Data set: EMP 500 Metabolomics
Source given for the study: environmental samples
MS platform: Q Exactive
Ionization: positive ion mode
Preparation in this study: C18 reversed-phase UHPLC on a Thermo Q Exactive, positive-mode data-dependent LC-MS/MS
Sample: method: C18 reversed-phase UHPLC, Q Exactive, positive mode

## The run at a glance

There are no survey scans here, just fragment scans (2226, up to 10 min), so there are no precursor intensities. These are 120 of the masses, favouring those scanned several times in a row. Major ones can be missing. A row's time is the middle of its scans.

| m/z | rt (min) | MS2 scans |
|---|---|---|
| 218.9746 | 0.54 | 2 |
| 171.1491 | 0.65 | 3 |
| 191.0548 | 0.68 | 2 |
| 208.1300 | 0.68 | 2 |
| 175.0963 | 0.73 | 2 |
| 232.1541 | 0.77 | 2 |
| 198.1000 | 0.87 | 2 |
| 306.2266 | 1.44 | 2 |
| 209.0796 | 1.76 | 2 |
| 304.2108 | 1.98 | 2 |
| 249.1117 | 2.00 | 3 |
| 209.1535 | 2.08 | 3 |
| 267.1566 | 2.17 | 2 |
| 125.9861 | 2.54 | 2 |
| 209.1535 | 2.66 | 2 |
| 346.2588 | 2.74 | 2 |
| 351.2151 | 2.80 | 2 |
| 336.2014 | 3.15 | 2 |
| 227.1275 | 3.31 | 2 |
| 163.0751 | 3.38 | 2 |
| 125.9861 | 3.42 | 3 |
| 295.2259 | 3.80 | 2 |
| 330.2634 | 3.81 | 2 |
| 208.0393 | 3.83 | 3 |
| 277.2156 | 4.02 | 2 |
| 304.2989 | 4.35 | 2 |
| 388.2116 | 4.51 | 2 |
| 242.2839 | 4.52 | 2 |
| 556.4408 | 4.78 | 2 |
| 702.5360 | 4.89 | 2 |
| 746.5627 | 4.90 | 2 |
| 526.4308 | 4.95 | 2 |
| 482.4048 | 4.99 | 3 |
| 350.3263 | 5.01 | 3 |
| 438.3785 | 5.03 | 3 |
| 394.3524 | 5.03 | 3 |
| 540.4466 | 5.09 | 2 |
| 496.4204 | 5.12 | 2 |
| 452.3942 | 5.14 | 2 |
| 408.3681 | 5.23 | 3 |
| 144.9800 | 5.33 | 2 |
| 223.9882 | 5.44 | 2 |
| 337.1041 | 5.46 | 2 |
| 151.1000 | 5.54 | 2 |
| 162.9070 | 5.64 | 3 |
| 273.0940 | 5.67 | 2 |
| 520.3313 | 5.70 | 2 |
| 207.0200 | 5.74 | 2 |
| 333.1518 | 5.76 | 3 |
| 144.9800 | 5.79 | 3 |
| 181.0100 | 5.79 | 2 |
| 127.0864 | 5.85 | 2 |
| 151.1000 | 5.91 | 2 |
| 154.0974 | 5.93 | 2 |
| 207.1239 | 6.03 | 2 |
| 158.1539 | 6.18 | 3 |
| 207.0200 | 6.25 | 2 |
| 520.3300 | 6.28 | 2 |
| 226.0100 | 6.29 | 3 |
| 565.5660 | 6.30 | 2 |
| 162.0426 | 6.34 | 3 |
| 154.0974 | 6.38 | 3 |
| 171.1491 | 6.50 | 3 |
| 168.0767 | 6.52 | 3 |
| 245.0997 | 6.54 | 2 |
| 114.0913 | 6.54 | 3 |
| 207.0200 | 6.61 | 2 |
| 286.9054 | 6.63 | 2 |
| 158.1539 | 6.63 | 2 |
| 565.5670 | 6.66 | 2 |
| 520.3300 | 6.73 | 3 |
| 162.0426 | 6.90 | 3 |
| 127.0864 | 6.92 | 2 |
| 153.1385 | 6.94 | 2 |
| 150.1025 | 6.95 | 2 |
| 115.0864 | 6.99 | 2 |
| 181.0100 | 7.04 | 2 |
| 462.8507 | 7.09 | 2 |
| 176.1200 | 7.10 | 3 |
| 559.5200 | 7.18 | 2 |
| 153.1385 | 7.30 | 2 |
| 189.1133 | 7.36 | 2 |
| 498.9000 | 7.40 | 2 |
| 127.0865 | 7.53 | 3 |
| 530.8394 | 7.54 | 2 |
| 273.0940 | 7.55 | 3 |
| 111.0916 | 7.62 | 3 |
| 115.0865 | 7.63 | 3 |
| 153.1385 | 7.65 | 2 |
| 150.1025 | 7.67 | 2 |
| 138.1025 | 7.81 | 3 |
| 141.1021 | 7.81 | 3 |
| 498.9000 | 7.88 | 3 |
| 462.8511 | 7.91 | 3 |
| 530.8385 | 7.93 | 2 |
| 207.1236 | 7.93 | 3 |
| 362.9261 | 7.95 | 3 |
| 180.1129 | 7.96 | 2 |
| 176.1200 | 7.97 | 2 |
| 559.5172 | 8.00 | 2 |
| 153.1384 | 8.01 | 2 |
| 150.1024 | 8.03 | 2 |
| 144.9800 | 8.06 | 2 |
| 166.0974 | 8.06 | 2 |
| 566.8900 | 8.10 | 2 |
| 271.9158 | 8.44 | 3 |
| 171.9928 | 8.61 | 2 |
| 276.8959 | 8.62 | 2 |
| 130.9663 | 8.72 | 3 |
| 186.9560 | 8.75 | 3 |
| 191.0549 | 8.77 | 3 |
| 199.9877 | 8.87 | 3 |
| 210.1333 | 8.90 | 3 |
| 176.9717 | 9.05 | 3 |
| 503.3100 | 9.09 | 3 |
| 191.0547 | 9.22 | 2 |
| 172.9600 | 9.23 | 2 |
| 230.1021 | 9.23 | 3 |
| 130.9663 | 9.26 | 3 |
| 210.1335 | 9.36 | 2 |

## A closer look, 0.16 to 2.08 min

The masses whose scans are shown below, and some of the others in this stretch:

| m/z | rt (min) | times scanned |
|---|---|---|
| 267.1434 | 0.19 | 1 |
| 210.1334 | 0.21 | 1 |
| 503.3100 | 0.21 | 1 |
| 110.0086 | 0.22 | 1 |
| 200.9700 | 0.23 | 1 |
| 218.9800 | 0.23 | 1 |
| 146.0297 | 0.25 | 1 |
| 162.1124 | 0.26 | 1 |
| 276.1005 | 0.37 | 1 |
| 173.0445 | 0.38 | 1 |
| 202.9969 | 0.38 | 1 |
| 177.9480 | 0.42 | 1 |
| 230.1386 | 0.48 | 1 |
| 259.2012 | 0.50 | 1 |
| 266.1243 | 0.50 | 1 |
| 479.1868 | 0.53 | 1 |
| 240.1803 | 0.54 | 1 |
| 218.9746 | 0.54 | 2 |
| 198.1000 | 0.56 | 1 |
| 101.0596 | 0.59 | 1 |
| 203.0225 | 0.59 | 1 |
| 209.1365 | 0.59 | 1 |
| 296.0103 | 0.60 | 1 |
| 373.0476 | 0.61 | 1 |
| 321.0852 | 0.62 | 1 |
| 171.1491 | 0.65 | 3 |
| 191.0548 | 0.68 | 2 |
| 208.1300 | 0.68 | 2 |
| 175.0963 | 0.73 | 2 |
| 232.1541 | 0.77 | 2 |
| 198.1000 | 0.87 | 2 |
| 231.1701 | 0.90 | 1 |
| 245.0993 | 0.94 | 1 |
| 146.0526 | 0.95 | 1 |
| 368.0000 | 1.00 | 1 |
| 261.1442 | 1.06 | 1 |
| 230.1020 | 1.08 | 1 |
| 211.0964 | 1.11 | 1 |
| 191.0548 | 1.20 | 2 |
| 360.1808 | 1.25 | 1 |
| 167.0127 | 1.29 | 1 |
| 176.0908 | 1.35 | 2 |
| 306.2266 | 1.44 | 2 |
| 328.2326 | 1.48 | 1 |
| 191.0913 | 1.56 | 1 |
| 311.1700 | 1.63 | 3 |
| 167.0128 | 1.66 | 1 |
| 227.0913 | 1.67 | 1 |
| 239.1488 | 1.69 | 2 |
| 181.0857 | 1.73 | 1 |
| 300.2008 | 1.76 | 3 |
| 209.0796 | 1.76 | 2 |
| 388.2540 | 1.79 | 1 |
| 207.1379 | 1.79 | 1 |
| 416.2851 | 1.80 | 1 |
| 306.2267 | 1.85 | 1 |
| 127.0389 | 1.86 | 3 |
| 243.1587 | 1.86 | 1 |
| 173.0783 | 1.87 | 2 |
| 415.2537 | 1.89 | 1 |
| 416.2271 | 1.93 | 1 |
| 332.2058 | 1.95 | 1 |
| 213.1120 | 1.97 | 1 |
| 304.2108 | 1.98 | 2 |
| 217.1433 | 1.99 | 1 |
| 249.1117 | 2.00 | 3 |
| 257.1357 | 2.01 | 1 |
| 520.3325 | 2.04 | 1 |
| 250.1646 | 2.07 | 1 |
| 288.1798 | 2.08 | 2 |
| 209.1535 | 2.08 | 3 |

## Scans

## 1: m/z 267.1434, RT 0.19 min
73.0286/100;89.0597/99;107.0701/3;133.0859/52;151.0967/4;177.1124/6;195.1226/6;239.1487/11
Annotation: C11H23O7+; most likely C11H22O7 as [M+H]+. No structure assigned. Estimated probability 0.99. Likely class: Carboxylic acids and derivatives.
Structure candidates for C11H22O7 [M+H]+, most likely first:
0.22 O=COCCOCCOCCOCCOCCO (in silico)
0.78 other
Fragment ions:
73.0286 C3H5O2+
89.0597 C4H9O2+
151.0967 C6H15O4+
177.1124 C8H17O4+
195.1226 C8H19O5+
239.1487 C10H23O6+

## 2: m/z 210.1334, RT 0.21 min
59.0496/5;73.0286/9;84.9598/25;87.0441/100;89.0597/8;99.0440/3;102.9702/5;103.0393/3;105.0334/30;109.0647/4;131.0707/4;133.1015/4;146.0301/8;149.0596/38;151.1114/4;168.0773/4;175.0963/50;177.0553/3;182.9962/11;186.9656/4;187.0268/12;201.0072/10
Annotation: C8H20NO5+; most likely C8H16O5 as [M+NH4]+. No structure assigned. Estimated probability 0.93.
Structure candidates for C8H16O5 [M+NH4]+, most likely first:
0.08 2-[2-[2-(2-hydroxyethoxy)ethoxy]ethoxy]acetaldehyde, O=CCOCCOCCOCCO
0.08 2-(2-hydroxyethoxy)ethyl 4-hydroxybutanoate, O=C(CCCO)OCCOCCO
0.84 other
Fragment ions:
59.0496 C3H7O+
73.0286 C3H5O2+
87.0441 C4H7O2+
89.0597 C4H9O2+
105.0334 C7H5O+
131.0707 C6H11O3+
175.0963 C8H15O4+

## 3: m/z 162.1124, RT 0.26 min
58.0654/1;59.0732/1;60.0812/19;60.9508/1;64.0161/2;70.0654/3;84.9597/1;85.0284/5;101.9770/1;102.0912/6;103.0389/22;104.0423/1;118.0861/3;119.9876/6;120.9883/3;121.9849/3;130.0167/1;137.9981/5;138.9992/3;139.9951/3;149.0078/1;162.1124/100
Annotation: Ion formula C7H16NO3+; adduct and structure open. Estimated probability 1.00. Likely class: Organonitrogen compounds.
Fragment ions:
58.0654 C3H8N+
60.0812 C3H10N+
70.0654 C4H8N+
85.0284 C4H5O2+
102.0912 C5H12NO+
103.0389 C4H7O3+
118.0861 C5H12NO2+
162.1124 precursor

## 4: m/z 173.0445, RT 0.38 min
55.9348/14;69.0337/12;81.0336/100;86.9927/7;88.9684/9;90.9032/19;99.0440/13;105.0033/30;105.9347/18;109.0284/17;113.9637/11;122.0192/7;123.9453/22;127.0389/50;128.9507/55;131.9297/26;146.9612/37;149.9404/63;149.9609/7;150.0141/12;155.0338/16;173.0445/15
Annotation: C7H9O5+; most likely C7H8O5 as [M+H]+. No structure assigned. Much of the strong signal is not assigned to this ion.

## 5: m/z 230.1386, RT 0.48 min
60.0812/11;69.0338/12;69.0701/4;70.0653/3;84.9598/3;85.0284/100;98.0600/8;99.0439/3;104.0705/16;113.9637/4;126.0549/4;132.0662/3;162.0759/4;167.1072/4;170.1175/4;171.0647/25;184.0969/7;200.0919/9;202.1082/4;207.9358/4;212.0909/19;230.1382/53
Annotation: Level 3: CAR 4:1 | C11H19NO4 | [M+H]+.
Fragment ions:
60.0812 C3H10N+
69.0338 C4H5O+
85.0284 C4H5O2+
98.0600 C5H8NO+
104.0705 C4H10NO2+
171.0647 C8H11O4+
184.0969 C9H14NO3+
200.0919 C9H14NO4+
202.1082 C9H16NO4+
230.1382 precursor

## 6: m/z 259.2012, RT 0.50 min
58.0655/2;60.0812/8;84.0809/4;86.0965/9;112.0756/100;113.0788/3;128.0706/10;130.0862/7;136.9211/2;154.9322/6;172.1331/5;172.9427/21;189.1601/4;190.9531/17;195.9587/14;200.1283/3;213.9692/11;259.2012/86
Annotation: Ion formula C13H27N2O3+; adduct and structure open. Estimated probability 1.00.
Fragment ions:
60.0812 C3H10N+
84.0809 C5H10N+
86.0965 C5H12N+
112.0756 C6H10NO+
128.0706 C6H10NO2+
130.0862 C6H12NO2+
172.1331 C9H18NO2+
259.2012 precursor

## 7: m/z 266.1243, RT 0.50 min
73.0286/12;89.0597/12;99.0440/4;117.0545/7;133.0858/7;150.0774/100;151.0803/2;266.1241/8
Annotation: C11H16N5O3+; most likely C11H15N5O3 as [M+H]+. No structure assigned. Estimated probability 0.97. Likely class: Purine nucleosides.
Fragment ions:
73.0286 C3H5O2+
99.0440 C5H7O2+
117.0545 C5H9O3+
150.0774 C6H8N5+
266.1241 precursor

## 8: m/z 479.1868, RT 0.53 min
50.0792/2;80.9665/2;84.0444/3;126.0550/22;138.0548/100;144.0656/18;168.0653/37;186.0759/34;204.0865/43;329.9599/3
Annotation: Likely (NAG)(NAM)-None, CC(=O)NC1C(OC2C(CO)OC(O)C(NC(C)=O)C2OC(C)C(=O)O)OC(CO)C(O)C1O or a close isomer (C19H32N2O13, [M+H-H2O]+). Estimated probability 0.82. Likely class: Organooxygen compounds.
Structure candidates, most likely first:
0.48 (NAG)(NAM)-None, CC(=O)NC1C(OC2C(CO)OC(O)C(NC(C)=O)C2OC(C)C(=O)O)OC(CO)C(O)C1O as [M+H-H2O]+
0.07 (NAG)(anNAM)-None, CC(=O)NC1C(OC2C3COC(O3)C(NC(C)=O)C2OC(C)C(=O)O)OC(CO)C(O)C1O as [M+H]+
0.07 beta-MurNAc-(1->4)-GlcpNAc, CC(=O)NC1C(O)OC(CO)C(OC2OC(CO)C(O)C(OC(C)C(=O)O)C2NC(C)=O)C1O as [M+H-H2O]+
0.03 CC(=O)NC1C(OC(=O)C(C)OC2C(O)C(CO)OC(O)C2NC(C)=O)OC(CO)C(O)C1O as [M+H-H2O]+
0.35 other
Fragment ions:
126.0550 C6H8NO2+
138.0548 C7H8NO2+
144.0656 C6H10NO3+
168.0653 C8H10NO3+
186.0759 C8H12NO4+
204.0865 C8H14NO5+

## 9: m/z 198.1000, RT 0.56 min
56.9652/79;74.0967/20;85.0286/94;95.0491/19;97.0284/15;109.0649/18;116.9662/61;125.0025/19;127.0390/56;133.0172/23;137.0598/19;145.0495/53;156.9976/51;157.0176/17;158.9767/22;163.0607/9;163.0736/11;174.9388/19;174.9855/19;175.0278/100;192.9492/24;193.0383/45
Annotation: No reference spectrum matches. No formula scored well. Fragments with one fitting formula: 74.0967 C4H12N+.

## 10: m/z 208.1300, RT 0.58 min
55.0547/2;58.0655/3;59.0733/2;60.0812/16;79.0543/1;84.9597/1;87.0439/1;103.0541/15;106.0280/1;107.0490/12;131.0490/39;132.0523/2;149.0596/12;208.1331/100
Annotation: Ion formula C12H18NO2+; adduct and structure open. Estimated probability 0.92.
Fragment ions:
55.0547 C4H7+
58.0655 C3H8N+
60.0812 C3H10N+
103.0541 C8H7+
107.0490 C7H7O+
131.0490 C9H7O+
149.0596 C9H9O2+
208.1331 precursor

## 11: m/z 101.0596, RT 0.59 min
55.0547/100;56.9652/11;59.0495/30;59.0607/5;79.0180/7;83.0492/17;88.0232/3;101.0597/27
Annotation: Ion formula C5H9O2+; adduct and structure open. Possibly formed in the source. Estimated probability 1.00.
Fragment ions:
55.0547 C4H7+
59.0495 C3H7O+
83.0492 C5H7O+
101.0597 precursor

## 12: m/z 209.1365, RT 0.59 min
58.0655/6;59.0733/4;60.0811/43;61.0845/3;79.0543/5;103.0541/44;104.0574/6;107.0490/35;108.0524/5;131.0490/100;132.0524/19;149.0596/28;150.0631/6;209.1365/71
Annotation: Ion formula C12H18NO2+; adduct and structure open. The selected precursor is its M+1 isotope peak. Estimated probability 0.97.

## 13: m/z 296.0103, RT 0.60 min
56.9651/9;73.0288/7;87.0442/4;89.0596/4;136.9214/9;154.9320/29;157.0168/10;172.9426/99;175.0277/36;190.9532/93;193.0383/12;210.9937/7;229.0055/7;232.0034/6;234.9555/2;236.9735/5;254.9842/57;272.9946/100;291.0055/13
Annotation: Ion formula probably C8H9Cl2FN5O2+. Estimated probability 0.86.
Fragment ions:
73.0288 C3H5O2+
87.0442 C4H7O2+
175.0277 C6H8ClN2O2+
210.9937 C5H6Cl2FN4+
229.0055 C5H8Cl2FN4O+
236.9735 C6H4Cl2FN4O+
254.9842 C6H6Cl2FN4O2+

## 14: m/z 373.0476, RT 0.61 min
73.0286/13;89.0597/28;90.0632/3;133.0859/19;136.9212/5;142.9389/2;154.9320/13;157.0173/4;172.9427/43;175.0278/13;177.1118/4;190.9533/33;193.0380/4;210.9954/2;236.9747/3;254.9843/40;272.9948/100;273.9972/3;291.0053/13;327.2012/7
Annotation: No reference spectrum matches. No formula scored well. Fragments with one fitting formula: 89.0597 C4H9O2+, 73.0286 C3H5O2+. Often a marker: 89.0597 (polyethylene glycol unit); isomers are possible.

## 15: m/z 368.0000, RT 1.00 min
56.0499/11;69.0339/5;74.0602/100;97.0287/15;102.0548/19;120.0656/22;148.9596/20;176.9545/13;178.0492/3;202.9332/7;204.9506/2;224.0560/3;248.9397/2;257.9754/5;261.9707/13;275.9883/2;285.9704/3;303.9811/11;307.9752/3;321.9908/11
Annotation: Ion formula probably C11H16BrClN3O4+. Estimated probability 0.81.
Fragment ions:
56.0499 C3H6N+
69.0339 C4H5O+
74.0602 C3H8NO+
97.0287 C5H5O2+
102.0548 C4H8NO2+
120.0656 C4H10NO3+
148.9596 C4H6BrO+
176.9545 C5H6BrO2+
202.9332 C6H4BrO3+
257.9754 C9H9BrNO3+
261.9707 C8H9BrNO4+

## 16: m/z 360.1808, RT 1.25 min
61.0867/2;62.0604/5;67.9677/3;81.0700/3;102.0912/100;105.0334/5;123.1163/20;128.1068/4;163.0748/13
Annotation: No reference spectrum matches. Tentative formulas, best first: C20H26NO5+ 0.56. Under C20H26NO5+: assigned ions: 163.0748 C10H11O2+, 123.1163 C9H15+, 105.0334 C7H5O+.

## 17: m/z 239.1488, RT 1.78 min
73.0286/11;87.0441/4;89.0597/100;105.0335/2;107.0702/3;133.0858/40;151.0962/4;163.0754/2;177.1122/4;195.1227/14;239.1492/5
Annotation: Ion formula C10H23O6+; adduct and structure open. Estimated probability 1.00. Likely class: Organooxygen compounds. Possibly formed in the source.
Fragment ions:
73.0286 C3H5O2+
89.0597 C4H9O2+
177.1122 C8H17O4+
195.1227 C8H19O5+
239.1492 precursor

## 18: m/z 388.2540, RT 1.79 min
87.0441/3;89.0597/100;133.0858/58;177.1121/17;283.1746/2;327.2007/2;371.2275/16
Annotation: [M+NH4]+ of C16H34O9: Octaethylene glycol, OCCOCCOCCOCCOCCOCCOCCOCCO. Estimated probability 0.90. Likely class: Organooxygen compounds.
Structure candidates for C16H34O9 [M+NH4]+, most likely first:
0.90 Octaethylene glycol, OCCOCCOCCOCCOCCOCCOCCOCCO
0.10 other
Fragment ions:
89.0597 C4H9O2+
177.1121 C8H17O4+
371.2275 C16H35O9+

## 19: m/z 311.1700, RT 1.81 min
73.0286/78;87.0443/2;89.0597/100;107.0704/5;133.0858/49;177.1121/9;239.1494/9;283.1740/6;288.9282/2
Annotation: C13H27O8+; most likely C13H26O8 as [M+H]+. No structure assigned. Estimated probability 0.98. Likely class: Carboxylic acids and derivatives.
Structure candidates for C13H26O8 [M+H]+, most likely first:
0.58 O=COCCOCCOCCOCCOCCOCCO
0.03 O=C(O)CCOCCOCCOCCOCCOCCO
0.39 other
Fragment ions:
73.0286 C3H5O2+
89.0597 C4H9O2+
107.0704 C4H11O3+
177.1121 C8H17O4+
239.1494 C10H23O6+
283.1740 C12H27O7+

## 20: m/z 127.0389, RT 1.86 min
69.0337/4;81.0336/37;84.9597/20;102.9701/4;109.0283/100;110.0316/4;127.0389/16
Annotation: Ion formula C6H7O3+; adduct and structure open. Estimated probability 1.00.
Fragment ions:
81.0336 C5H5O+
109.0283 C6H5O2+
127.0389 precursor

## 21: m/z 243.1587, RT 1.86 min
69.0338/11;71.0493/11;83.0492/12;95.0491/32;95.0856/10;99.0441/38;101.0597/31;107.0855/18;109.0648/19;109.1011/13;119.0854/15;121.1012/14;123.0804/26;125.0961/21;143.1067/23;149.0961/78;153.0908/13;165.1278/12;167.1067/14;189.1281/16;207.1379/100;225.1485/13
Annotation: Ion formula C13H23O4+; adduct and structure open. Estimated probability 1.00.
Fragment ions:
69.0338 C4H5O+
71.0493 C4H7O+
83.0492 C5H7O+
95.0491 C6H7O+
95.0856 C7H11+
99.0441 C5H7O2+
101.0597 C5H9O2+
107.0855 C8H11+
109.0648 C7H9O+
109.1011 C8H13+
119.0854 C9H11+
121.1012 C9H13+
123.0804 C8H11O+
125.0961 C8H13O+
143.1067 C8H15O2+
149.0961 C10H13O+
153.0908 C9H13O2+
165.1278 C11H17O+
167.1067 C10H15O2+
189.1281 C13H17O+
207.1379 C13H19O2+
225.1485 C13H21O3+

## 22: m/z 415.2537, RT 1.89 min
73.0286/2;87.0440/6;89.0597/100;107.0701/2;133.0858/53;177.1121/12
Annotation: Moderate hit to Nonaethylene glycol, C(COCCO)OCCOCCOCCOCCOCCOCCOCCO; C18H38O10 as [M+H]+. The formula is firmer than the structure. Compound class: Organooxygen compounds.
Fragment ions:
87.0440 C4H7O2+
89.0597 C4H9O2+
107.0701 C4H11O3+
177.1121 C8H17O4+

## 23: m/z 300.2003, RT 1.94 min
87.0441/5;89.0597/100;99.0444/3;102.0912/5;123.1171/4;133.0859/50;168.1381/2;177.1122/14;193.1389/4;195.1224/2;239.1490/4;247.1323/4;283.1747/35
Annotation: [M+NH4]+ of C12H26O7: Hexaethylene glycol, OCCOCCOCCOCCOCCOCCO. Estimated probability 0.92. Likely class: Organooxygen compounds.
Structure candidates for C12H26O7 [M+NH4]+, most likely first:
0.92 Hexaethylene glycol, OCCOCCOCCOCCOCCOCCO
0.08 other
Fragment ions:
87.0441 C4H7O2+
89.0597 C4H9O2+
123.1171 C9H15+
283.1747 C12H27O7+

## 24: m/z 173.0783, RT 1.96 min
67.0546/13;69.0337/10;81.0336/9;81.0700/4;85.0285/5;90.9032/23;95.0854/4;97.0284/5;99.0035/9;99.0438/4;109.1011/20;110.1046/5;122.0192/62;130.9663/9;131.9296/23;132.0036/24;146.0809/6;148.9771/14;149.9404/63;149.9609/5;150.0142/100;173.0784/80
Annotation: Ion formula probably C6H14NaO4+. This scan alone may not settle the call. Much of the strong signal is not assigned to this ion.

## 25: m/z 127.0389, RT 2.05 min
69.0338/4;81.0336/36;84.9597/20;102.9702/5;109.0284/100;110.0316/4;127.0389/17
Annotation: Ion formula C6H7O3+; adduct and structure open. Estimated probability 1.00.
Fragment ions:
81.0336 C5H5O+
109.0284 C6H5O2+
127.0389 precursor

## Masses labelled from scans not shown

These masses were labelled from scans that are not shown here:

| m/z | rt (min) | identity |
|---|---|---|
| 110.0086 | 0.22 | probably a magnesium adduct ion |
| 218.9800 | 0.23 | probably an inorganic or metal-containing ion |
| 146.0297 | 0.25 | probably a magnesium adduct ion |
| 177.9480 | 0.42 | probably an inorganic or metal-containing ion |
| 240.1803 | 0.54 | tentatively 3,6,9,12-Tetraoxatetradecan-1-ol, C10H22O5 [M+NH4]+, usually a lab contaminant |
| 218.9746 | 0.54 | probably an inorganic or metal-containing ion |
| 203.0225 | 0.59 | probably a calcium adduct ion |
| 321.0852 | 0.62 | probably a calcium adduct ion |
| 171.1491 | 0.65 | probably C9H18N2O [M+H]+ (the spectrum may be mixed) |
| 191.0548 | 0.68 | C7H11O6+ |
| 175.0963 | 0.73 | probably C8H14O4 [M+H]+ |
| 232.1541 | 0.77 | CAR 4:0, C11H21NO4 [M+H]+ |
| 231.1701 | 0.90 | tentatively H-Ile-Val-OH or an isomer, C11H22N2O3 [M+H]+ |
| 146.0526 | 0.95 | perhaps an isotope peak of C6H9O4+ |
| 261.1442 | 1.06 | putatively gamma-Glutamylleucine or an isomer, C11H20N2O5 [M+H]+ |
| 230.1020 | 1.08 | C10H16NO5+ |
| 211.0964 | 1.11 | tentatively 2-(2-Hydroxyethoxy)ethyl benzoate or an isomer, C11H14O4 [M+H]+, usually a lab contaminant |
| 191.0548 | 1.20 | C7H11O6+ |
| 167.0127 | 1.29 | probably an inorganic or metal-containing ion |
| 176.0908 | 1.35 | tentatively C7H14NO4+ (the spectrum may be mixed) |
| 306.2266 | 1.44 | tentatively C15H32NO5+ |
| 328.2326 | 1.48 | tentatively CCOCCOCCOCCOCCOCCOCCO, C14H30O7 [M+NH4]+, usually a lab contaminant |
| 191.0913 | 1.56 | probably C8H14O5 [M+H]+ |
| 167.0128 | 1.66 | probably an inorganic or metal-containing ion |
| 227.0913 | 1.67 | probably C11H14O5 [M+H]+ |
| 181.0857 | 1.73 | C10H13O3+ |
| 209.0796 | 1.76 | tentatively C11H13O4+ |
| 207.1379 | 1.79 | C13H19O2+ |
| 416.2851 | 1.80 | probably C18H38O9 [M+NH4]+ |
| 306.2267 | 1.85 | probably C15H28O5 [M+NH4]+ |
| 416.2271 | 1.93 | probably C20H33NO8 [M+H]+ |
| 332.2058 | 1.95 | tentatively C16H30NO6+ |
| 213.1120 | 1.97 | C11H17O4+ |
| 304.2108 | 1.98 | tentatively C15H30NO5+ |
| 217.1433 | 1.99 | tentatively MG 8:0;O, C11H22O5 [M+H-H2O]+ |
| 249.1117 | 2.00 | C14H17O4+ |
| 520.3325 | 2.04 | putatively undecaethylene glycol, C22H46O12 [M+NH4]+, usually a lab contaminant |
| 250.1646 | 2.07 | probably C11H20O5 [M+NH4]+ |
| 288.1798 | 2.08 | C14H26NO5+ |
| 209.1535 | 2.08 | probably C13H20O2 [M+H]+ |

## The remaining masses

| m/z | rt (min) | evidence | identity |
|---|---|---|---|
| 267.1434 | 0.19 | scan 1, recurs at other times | probably C11H22O7 [M+H]+ (perhaps background, or a peak's tail) |
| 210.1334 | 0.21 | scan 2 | probably C8H16O5 [M+NH4]+ |
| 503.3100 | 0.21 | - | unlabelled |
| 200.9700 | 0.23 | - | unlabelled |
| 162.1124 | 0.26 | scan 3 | C7H16NO3+ |
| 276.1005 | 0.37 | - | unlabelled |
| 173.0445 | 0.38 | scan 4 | probably C7H8O5 [M+H]+ (the spectrum may be mixed) |
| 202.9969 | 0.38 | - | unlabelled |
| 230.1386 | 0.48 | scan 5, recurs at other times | CAR 4:1, C11H19NO4 [M+H]+ (perhaps background, or a peak's tail) |
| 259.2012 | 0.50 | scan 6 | C13H27N2O3+ |
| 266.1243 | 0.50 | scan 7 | probably C11H15N5O3 [M+H]+ |
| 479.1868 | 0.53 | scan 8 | likely (NAG)(NAM)-None or an isomer, C19H32N2O13 [M+H-H2O]+ |
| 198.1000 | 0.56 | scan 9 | unlabelled |
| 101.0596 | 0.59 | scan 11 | C5H9O2+ |
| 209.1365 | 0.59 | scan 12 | perhaps an isotope peak of C12H18NO2+ |
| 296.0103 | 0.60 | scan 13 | tentatively C8H9Cl2FN5O2+ |
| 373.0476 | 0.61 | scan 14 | unlabelled |
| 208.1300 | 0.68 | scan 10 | C12H18NO2+ |
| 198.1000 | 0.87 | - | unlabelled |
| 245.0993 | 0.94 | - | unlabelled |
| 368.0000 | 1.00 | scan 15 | tentatively C11H16BrClN3O4+ |
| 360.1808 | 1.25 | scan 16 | unlabelled |
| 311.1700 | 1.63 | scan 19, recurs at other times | probably C13H26O8 [M+H]+ (perhaps background, or a peak's tail) |
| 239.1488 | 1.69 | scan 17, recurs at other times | C10H23O6+ (perhaps background, or a peak's tail) |
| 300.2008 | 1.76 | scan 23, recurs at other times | Hexaethylene glycol, C12H26O7 [M+NH4]+, usually a lab contaminant (perhaps background, or a peak's tail) |
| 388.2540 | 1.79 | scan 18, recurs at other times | Octaethylene glycol, C16H34O9 [M+NH4]+, usually a lab contaminant (perhaps background, or a peak's tail) |
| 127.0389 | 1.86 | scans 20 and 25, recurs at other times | C6H7O3+ (perhaps background, or a peak's tail) |
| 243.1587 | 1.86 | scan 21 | C13H23O4+ |
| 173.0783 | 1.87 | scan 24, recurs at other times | tentatively C6H14NaO4+ (the spectrum may be mixed) (perhaps background, or a peak's tail) |
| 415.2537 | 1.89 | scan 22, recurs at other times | tentatively Nonaethylene glycol or an isomer, C18H38O10 [M+H]+, usually a lab contaminant (perhaps background, or a peak's tail) |
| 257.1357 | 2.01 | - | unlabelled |